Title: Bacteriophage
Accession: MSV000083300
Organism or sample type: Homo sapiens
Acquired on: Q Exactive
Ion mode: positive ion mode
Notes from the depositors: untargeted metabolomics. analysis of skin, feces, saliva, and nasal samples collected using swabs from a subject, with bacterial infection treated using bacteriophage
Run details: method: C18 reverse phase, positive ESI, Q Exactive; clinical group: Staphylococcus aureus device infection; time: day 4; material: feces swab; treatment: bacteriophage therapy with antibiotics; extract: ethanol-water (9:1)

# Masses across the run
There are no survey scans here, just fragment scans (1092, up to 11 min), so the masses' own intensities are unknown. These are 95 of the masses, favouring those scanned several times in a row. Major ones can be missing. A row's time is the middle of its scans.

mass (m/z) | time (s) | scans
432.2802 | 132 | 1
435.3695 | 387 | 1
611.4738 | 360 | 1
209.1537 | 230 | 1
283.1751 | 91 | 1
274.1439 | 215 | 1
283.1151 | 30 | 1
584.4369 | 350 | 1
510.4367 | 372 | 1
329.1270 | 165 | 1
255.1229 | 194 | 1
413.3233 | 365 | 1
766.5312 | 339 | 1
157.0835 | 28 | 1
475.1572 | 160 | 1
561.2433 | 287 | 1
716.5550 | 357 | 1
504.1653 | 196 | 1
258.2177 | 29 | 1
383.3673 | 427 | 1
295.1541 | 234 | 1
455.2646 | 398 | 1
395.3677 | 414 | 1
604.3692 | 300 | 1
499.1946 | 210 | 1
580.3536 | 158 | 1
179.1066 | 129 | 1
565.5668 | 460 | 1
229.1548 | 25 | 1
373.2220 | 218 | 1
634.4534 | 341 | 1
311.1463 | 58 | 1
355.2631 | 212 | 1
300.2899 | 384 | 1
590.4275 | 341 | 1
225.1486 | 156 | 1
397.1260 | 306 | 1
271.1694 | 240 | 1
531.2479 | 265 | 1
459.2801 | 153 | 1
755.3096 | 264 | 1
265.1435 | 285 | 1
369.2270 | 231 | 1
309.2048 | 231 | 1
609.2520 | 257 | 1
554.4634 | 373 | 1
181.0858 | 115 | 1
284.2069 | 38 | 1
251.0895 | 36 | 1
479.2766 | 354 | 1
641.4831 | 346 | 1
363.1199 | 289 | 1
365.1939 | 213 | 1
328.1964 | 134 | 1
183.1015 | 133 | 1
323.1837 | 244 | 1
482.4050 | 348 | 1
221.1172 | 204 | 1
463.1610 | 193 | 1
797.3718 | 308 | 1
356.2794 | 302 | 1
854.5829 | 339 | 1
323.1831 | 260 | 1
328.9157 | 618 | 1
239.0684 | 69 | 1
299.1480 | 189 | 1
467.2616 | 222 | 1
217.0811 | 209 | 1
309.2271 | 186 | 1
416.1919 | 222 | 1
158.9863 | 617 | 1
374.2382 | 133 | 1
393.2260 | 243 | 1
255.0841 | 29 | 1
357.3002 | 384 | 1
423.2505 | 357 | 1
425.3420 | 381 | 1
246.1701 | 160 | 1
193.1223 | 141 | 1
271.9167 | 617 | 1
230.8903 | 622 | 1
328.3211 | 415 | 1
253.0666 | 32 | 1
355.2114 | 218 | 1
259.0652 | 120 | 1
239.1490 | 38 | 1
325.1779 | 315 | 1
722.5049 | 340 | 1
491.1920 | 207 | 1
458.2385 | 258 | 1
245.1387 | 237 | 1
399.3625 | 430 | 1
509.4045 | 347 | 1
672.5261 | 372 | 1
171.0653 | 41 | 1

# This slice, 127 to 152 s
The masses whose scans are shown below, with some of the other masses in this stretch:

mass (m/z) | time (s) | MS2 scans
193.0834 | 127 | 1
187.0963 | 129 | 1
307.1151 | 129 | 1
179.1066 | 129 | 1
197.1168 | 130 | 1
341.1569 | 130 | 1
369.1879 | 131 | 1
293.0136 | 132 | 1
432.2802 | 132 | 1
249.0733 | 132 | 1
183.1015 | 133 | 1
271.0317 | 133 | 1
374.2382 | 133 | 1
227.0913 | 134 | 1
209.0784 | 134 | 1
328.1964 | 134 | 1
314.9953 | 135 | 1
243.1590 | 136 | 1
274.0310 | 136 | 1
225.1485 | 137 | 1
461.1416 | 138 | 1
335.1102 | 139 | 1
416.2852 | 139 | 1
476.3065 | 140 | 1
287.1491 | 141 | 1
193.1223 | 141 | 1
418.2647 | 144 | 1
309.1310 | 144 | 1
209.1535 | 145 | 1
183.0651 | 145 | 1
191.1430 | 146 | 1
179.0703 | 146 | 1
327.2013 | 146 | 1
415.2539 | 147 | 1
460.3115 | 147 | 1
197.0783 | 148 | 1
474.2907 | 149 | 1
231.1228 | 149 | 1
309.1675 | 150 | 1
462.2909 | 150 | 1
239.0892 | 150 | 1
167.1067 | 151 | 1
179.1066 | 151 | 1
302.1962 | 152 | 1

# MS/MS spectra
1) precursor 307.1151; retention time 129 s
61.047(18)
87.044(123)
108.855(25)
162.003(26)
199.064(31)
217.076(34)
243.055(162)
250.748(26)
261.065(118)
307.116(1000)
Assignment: Ion formula probably C14H20NaO6+. A better scan would help confirm this.

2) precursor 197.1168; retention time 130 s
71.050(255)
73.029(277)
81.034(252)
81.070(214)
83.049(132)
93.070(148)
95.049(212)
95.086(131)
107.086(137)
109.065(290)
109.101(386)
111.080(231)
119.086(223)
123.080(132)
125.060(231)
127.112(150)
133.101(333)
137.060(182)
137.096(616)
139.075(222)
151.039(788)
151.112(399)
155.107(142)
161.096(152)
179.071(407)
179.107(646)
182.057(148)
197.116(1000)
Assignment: Losses from the precursor: H2O to 179.107, CH2O2 to 151.112, C2H4O2 to 137.096, CH2O2 + H2O to 133.101. Fragments with one fitting formula: 151.112 C10H15O+, 137.096 C9H13O+, 133.101 C10H13+, 127.112 C8H15O+, 125.060 C7H9O2+, 123.080 C8H11O+, 119.086 C9H11+, 111.080 C7H11O+, 109.101 C8H13+, 109.065 C7H9O+, 107.086 C8H11+, 95.086 C7H11+, 95.049 C6H7O+, 93.070 C7H9+, 83.049 C5H7O+, 81.070 C6H9+, 81.034 C5H5O+, 73.029 C3H5O2+, 71.050 C4H7O+. No formula scored well. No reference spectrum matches.

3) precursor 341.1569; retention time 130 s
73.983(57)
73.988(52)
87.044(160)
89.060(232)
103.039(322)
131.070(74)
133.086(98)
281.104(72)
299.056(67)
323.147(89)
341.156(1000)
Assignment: Ion formula probably C15H26NaO7+. This ion alone may not settle the call.
Fragment ions: 87.044 = C4H7O2+; 89.060 = C4H9O2+; 103.039 = C4H7O3+; 131.070 = C6H11O3+; 133.086 = C6H13O3+; 323.147 = C15H24NaO6+; 341.156 = C15H26NaO7+ precursor

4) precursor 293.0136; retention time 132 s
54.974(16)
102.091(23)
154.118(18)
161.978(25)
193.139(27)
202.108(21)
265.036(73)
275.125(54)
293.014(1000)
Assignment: Ion formula C9H10N4NaO2S2+; adduct and structure open. This ion alone may not settle the call.

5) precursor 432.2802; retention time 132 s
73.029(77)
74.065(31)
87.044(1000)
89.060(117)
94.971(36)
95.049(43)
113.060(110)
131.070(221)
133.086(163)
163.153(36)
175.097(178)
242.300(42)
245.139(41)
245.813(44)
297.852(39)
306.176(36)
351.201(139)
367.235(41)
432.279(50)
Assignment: [M+NH4]+ of C18H38O10, probably Nonaethylene glycol, OCCOCCOCCOCCOCCOCCOCCOCCOCCO. Class: Organooxygen compounds.
Possible structures for C18H38O10 [M+NH4]+ (probability): 0.77 Nonaethylene glycol, OCCOCCOCCOCCOCCOCCOCCOCCOCCO; 0.23 none of these
Fragment ions: 73.029 = C3H5O2+; 87.044 = C4H7O2+; 89.060 = C4H9O2+ (piece *CCOCCO); 95.049 = C6H7O+; 113.060 = C6H9O2+; 131.070 = C6H11O3+; 133.086 = C6H13O3+ (piece *CCOCCOCCO); 175.097 = C8H15O4+; 351.201 = C16H31O8+; 432.279 = C18H42NO10+ precursor

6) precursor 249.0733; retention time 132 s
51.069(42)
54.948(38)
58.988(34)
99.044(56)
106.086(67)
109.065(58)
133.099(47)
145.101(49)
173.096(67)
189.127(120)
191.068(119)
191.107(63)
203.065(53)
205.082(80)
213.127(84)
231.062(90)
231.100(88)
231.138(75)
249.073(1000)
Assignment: Ion formula C11H14NaO5+; adduct and structure open. This ion alone may not settle the call.

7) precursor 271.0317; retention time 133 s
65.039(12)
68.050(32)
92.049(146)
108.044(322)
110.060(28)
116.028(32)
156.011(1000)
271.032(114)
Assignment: [M+H]+, C9H10N4O2S2, Cc1nnc(NS(=O)(=O)c2ccc(N)cc2)s1, sulfamethizole [level 2]. (Benzenoids > Benzene and substituted derivatives).
Fragment ions: 92.049 = C6H6N+ (piece *c1ccc(N)cc1); 108.044 = C6H6NO+; 110.060 = C6H8NO+; 116.028 = C3H6N3S+; 156.011 = C6H6NO2S+ (piece *S(=O)(=O)c1ccc(N)cc1); 271.032 = C9H11N4O2S2+ precursor

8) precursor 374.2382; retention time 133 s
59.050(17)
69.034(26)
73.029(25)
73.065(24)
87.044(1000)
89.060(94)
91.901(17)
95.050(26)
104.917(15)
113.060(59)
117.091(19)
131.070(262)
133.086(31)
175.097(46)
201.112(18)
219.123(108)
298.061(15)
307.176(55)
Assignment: Ion formula probably C15H36NO9+.
Possible structures for C15H32O9 [M+NH4]+ (probability): 0.41 COC(O)COCCOCCOCCOCCOCCOCCO; 0.59 none of these
Fragment ions: 87.044 = C4H7O2+; 89.060 = C4H9O2+; 113.060 = C6H9O2+; 131.070 = C6H11O3+; 175.097 = C8H15O4+; 307.176 = C14H27O7+

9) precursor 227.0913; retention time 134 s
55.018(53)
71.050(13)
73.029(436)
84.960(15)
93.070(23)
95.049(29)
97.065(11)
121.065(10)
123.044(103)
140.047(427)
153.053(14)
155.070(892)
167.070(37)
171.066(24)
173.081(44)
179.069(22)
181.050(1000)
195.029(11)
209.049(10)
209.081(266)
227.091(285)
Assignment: [M+H]+ of C11H14O5, probably COc1cc(C(=O)CCO)cc(OC)c1O. Class: Organooxygen compounds.
Possible structures for C11H14O5 [M+H]+ (probability): 0.73 COc1cc(C(=O)CCO)cc(OC)c1O; 0.27 none of these
Fragment ions: 55.018 = C3H3O+; 73.029 = C3H5O2+; 123.044 = C7H7O2+; 140.047 = C7H8O3+•; 155.070 = C8H11O3+ (piece *c1cc(OC)c(O)c(OC)c1); 173.081 = C8H13O4+; 181.050 = C9H9O4+; 209.081 = C11H13O4+; 227.091 = C11H15O5+ precursor

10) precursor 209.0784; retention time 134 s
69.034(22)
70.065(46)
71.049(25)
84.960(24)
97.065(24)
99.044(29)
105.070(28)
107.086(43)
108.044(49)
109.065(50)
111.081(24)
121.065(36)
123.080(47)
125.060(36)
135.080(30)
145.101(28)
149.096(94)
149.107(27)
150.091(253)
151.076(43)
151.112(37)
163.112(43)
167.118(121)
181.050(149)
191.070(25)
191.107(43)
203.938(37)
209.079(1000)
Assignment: Fragments with one fitting formula: 125.060 C7H9O2+, 123.080 C8H11O+, 111.081 C7H11O+, 109.065 C7H9O+, 107.086 C8H11+, 99.044 C5H7O2+, 97.065 C6H9O+, 71.049 C4H7O+, 70.065 C4H8N+, 69.034 C4H5O+. Possible markers: 70.065 (proline immonium). No formula scored well. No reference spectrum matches.

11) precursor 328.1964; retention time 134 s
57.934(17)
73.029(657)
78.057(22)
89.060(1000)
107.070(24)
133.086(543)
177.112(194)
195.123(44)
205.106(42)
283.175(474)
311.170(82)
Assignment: [M+NH4]+ of C13H26O8, probably O=COCCOCCOCCOCCOCCOCCO. Class: Carboxylic acids and derivatives.
Possible structures for C13H26O8 [M+NH4]+ (probability): 0.75 O=COCCOCCOCCOCCOCCOCCO; 0.25 none of these
Fragment ions: 73.029 = C3H5O2+; 89.060 = C4H9O2+ (piece *CCOCCO); 133.086 = C6H13O3+ (piece *CCOCCOCCO); 177.112 = C8H17O4+ (piece *CCOCCOCCOCCO); 195.123 = C8H19O5+; 283.175 = C12H27O7+; 311.170 = C13H27O8+

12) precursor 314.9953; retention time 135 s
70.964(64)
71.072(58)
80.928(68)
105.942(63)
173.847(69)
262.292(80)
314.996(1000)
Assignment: Comes out with scan 7, and the two masses fit one molecule, C9H10N4O2S2, as [M+H]+ there and [M+2Na-H]+ here. From this scan alone: Reads as inorganic or metal-containing ion.

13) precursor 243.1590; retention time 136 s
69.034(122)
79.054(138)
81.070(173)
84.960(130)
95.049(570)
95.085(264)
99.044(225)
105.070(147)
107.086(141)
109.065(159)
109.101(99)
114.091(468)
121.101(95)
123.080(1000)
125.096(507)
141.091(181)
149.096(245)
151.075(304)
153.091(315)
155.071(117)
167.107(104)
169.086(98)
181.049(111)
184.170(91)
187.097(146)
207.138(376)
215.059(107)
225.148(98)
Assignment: Likely formula C13H22O4 ([M+H]+, ion C13H23O4+).
Fragment ions: 69.034 = C4H5O+; 79.054 = C6H7+; 81.070 = C6H9+; 95.049 = C6H7O+; 95.085 = C7H11+; 99.044 = C5H7O2+; 105.070 = C8H9+; 107.086 = C8H11+; 109.065 = C7H9O+; 109.101 = C8H13+; 121.101 = C9H13+; 123.080 = C8H11O+; 125.096 = C8H13O+; 141.091 = C8H13O2+; 149.096 = C10H13O+; 153.091 = C9H13O2+; 155.071 = C8H11O3+; 167.107 = C10H15O2+; 169.086 = C9H13O3+; 187.097 = C9H15O4+; 207.138 = C13H19O2+; 225.148 = C13H21O3+

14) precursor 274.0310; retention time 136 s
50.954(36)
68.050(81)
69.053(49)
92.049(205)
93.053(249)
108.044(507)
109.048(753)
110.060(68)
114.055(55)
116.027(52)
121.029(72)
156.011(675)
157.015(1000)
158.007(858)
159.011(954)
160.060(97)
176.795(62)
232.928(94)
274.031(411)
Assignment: Fragments with one fitting formula: 114.055 C5H8NO2+, 108.044 C6H6NO+, 92.049 C6H6N+, 68.050 C4H6N+. No formula scored well. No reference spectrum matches.

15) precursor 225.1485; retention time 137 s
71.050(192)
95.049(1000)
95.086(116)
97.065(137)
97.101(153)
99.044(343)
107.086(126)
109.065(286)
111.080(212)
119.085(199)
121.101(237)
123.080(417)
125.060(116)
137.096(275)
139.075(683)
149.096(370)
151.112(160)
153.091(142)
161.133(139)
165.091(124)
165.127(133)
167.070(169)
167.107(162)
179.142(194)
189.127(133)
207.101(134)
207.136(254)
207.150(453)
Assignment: Elutes with scan 13, and together they fit one molecule, C13H22O4, as [M+H]+ there and [M+H-H2O]+ here. So this ion is probably C13H21O3+.
Fragment ions: 71.050 = C4H7O+; 95.049 = C6H7O+; 95.086 = C7H11+; 97.065 = C6H9O+; 97.101 = C7H13+; 99.044 = C5H7O2+; 107.086 = C8H11+; 109.065 = C7H9O+; 111.080 = C7H11O+; 119.085 = C9H11+; 121.101 = C9H13+; 123.080 = C8H11O+; 125.060 = C7H9O2+; 137.096 = C9H13O+; 139.075 = C8H11O2+; 149.096 = C10H13O+; 151.112 = C10H15O+; 153.091 = C9H13O2+; 161.133 = C12H17+; 165.091 = C10H13O2+; 165.127 = C11H17O+; 167.070 = C9H11O3+; 167.107 = C10H15O2+; 179.142 = C12H19O+; 189.127 = C13H17O+

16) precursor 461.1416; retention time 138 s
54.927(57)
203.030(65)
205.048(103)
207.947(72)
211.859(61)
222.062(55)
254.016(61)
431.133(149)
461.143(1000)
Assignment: Likely formula C21H26O10 ([M+Na]+, ion C21H26NaO10+). A better scan would help confirm this.
Fragment ions: 205.048 = C9H10NaO4+; 431.133 = C20H24NaO9+; 461.143 = C21H26NaO10+ precursor

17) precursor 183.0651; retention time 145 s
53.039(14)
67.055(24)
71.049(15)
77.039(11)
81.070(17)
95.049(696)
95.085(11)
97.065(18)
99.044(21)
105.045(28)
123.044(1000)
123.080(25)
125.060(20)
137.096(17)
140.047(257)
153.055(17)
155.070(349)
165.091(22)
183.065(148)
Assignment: Likely formula C9H10O4 ([M+H]+, ion C9H11O4+).
Possible structures for C9H10O4 [M+H]+ (probability): 0.29 Syringaldehyde, COc1cc(C=O)cc(OC)c1O; 0.03 5-hydroxy-2,4-dimethoxybenzaldehyde, COc1cc(OC)c(C=O)cc1O; 0.03 4-hydroxy-2,5-dimethoxybenzaldehyde, COc1cc(C=O)c(OC)cc1O; 0.65 none of these
Fragment ions: 95.049 = C6H7O+; 123.044 = C7H7O2+; 140.047 = C7H8O3+•; 155.070 = C8H11O3+; 183.065 = C9H11O4+ precursor

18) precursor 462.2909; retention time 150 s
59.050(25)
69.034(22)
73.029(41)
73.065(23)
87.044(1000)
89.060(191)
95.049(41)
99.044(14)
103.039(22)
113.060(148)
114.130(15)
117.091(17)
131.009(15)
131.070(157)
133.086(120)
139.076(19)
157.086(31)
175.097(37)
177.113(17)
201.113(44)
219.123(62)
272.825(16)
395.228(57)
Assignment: Likely formula C19H40O11 ([M+NH4]+, ion C19H44NO11+). Class: Organooxygen compounds.
Possible structures for C19H40O11 [M+NH4]+ (probability): 0.18 COC(O)COCCOCCOCCOCCOCCOCCOCCOCCO; 0.05 OCCOCCOCCOCCOCCOCCOCCOCCOCCOCO; 0.77 none of these
Fragment ions: 73.029 = C3H5O2+; 87.044 = C4H7O2+; 89.060 = C4H9O2+; 95.049 = C6H7O+; 113.060 = C6H9O2+; 131.070 = C6H11O3+; 133.086 = C6H13O3+; 201.113 = C10H17O4+; 219.123 = C10H19O5+; 395.228 = C18H35O9+

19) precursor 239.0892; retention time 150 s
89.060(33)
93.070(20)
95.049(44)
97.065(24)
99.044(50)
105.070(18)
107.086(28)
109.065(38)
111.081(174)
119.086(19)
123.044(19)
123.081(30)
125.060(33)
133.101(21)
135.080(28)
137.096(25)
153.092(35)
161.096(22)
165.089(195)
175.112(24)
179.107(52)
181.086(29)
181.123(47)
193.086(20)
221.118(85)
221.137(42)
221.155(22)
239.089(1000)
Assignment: Likely formula C10H16O5 ([M+Na]+, ion C10H16NaO5+).
Fragment ions: 89.060 = C4H9O2+; 93.070 = C7H9+; 95.049 = C6H7O+; 97.065 = C6H9O+; 99.044 = C5H7O2+; 105.070 = C8H9+; 107.086 = C8H11+; 109.065 = C7H9O+; 111.081 = C7H11O+; 119.086 = C9H11+; 123.044 = C7H7O2+; 123.081 = C8H11O+; 125.060 = C7H9O2+; 135.080 = C9H11O+; 137.096 = C9H13O+; 153.092 = C9H13O2+; 165.089 = C8H14NaO2+; 181.086 = C10H13O3+; 239.089 = C10H16NaO5+ precursor

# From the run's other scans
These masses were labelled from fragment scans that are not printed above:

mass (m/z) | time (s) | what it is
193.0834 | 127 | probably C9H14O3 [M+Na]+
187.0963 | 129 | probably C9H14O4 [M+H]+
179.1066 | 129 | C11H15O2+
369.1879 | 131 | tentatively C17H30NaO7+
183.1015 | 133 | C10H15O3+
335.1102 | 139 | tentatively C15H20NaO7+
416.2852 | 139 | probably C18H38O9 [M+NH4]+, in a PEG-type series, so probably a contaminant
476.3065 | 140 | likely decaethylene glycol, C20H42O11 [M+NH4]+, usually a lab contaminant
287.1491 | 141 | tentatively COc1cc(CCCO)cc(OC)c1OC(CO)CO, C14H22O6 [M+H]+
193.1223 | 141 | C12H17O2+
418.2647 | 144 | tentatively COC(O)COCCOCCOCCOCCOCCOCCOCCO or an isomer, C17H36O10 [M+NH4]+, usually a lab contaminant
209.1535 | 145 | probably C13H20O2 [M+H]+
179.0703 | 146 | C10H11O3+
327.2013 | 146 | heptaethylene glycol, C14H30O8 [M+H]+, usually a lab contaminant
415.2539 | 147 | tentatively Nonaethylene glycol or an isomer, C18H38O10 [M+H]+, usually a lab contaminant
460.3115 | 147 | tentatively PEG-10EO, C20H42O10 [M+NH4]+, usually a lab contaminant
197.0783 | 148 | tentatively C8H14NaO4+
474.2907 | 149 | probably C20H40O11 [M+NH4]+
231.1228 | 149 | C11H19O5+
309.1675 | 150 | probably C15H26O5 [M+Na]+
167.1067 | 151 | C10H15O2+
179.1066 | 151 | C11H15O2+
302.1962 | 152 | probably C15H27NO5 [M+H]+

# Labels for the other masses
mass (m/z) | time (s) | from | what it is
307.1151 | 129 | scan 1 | tentatively C14H20NaO6+
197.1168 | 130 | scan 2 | no label
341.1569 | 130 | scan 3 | tentatively C15H26NaO7+
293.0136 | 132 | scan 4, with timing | probably [M+Na]+ of the molecule that gives 271.0317 (putatively sulfamethizole), often an added standard
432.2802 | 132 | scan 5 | likely Nonaethylene glycol, C18H38O10 [M+NH4]+, usually a lab contaminant
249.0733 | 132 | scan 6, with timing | probably [M+Na]+ of the molecule that gives 227.0913 (likely COc1cc(C(=O)CCO)cc(OC)c1O)
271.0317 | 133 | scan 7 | putatively sulfamethizole, C9H10N4O2S2 [M+H]+, often an added standard
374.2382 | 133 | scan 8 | tentatively C15H36NO9+
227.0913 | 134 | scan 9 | likely COc1cc(C(=O)CCO)cc(OC)c1O, C11H14O5 [M+H]+
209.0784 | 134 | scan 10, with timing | probably [M+Na]+ of the molecule that gives 187.0963 (C9H14O4)
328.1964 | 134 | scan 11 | likely O=COCCOCCOCCOCCOCCOCCO, C13H26O8 [M+NH4]+, usually a lab contaminant
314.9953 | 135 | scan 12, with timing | probably [M+2Na-H]+ of the molecule that gives 271.0317 (putatively sulfamethizole), often an added standard
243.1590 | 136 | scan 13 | probably C13H22O4 [M+H]+
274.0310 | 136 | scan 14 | no label
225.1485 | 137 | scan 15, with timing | probably [M+H-H2O]+ of the molecule that gives 243.1590 (C13H22O4)
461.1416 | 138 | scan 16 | probably C21H26O10 [M+Na]+
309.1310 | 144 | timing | probably [M+Na]+ of the molecule that gives 287.1491 (tentatively COc1cc(CCCO)cc(OC)c1OC(CO)CO)
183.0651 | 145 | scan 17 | probably C9H10O4 [M+H]+
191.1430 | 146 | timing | probably [M+H-H2O]+ of the molecule that gives 209.1535 (C13H20O2)
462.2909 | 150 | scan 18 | probably C19H40O11 [M+NH4]+
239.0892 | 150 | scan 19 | probably C10H16O5 [M+Na]+

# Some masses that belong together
- At 129 s, 2 masses probably come from one molecule, C9H14O4: 187.0963 [M+H]+ and 209.0784 [M+Na]+.
- At 133 s, 3 masses probably come from one molecule, putatively sulfamethizole (C9H10N4O2S2), often an added standard: 271.0317 [M+H]+, 293.0136 [M+Na]+ and 314.9953 [M+2Na-H]+.
- At 134 s, 2 masses probably come from one molecule, likely COc1cc(C(=O)CCO)cc(OC)c1O (C11H14O5): 227.0913 [M+H]+ and 249.0733 [M+Na]+.
- At 136 s, 2 masses probably come from one molecule, C13H22O4: 243.1590 [M+H]+ and 225.1485 [M+H-H2O]+.
- At 141 s, 2 masses probably come from one molecule, tentatively COc1cc(CCCO)cc(OC)c1OC(CO)CO (C14H22O6): 287.1491 [M+H]+ and 309.1310 [M+Na]+.
- At 145 s, 2 masses probably come from one molecule, C13H20O2: 209.1535 [M+H]+ and 191.1430 [M+H-H2O]+.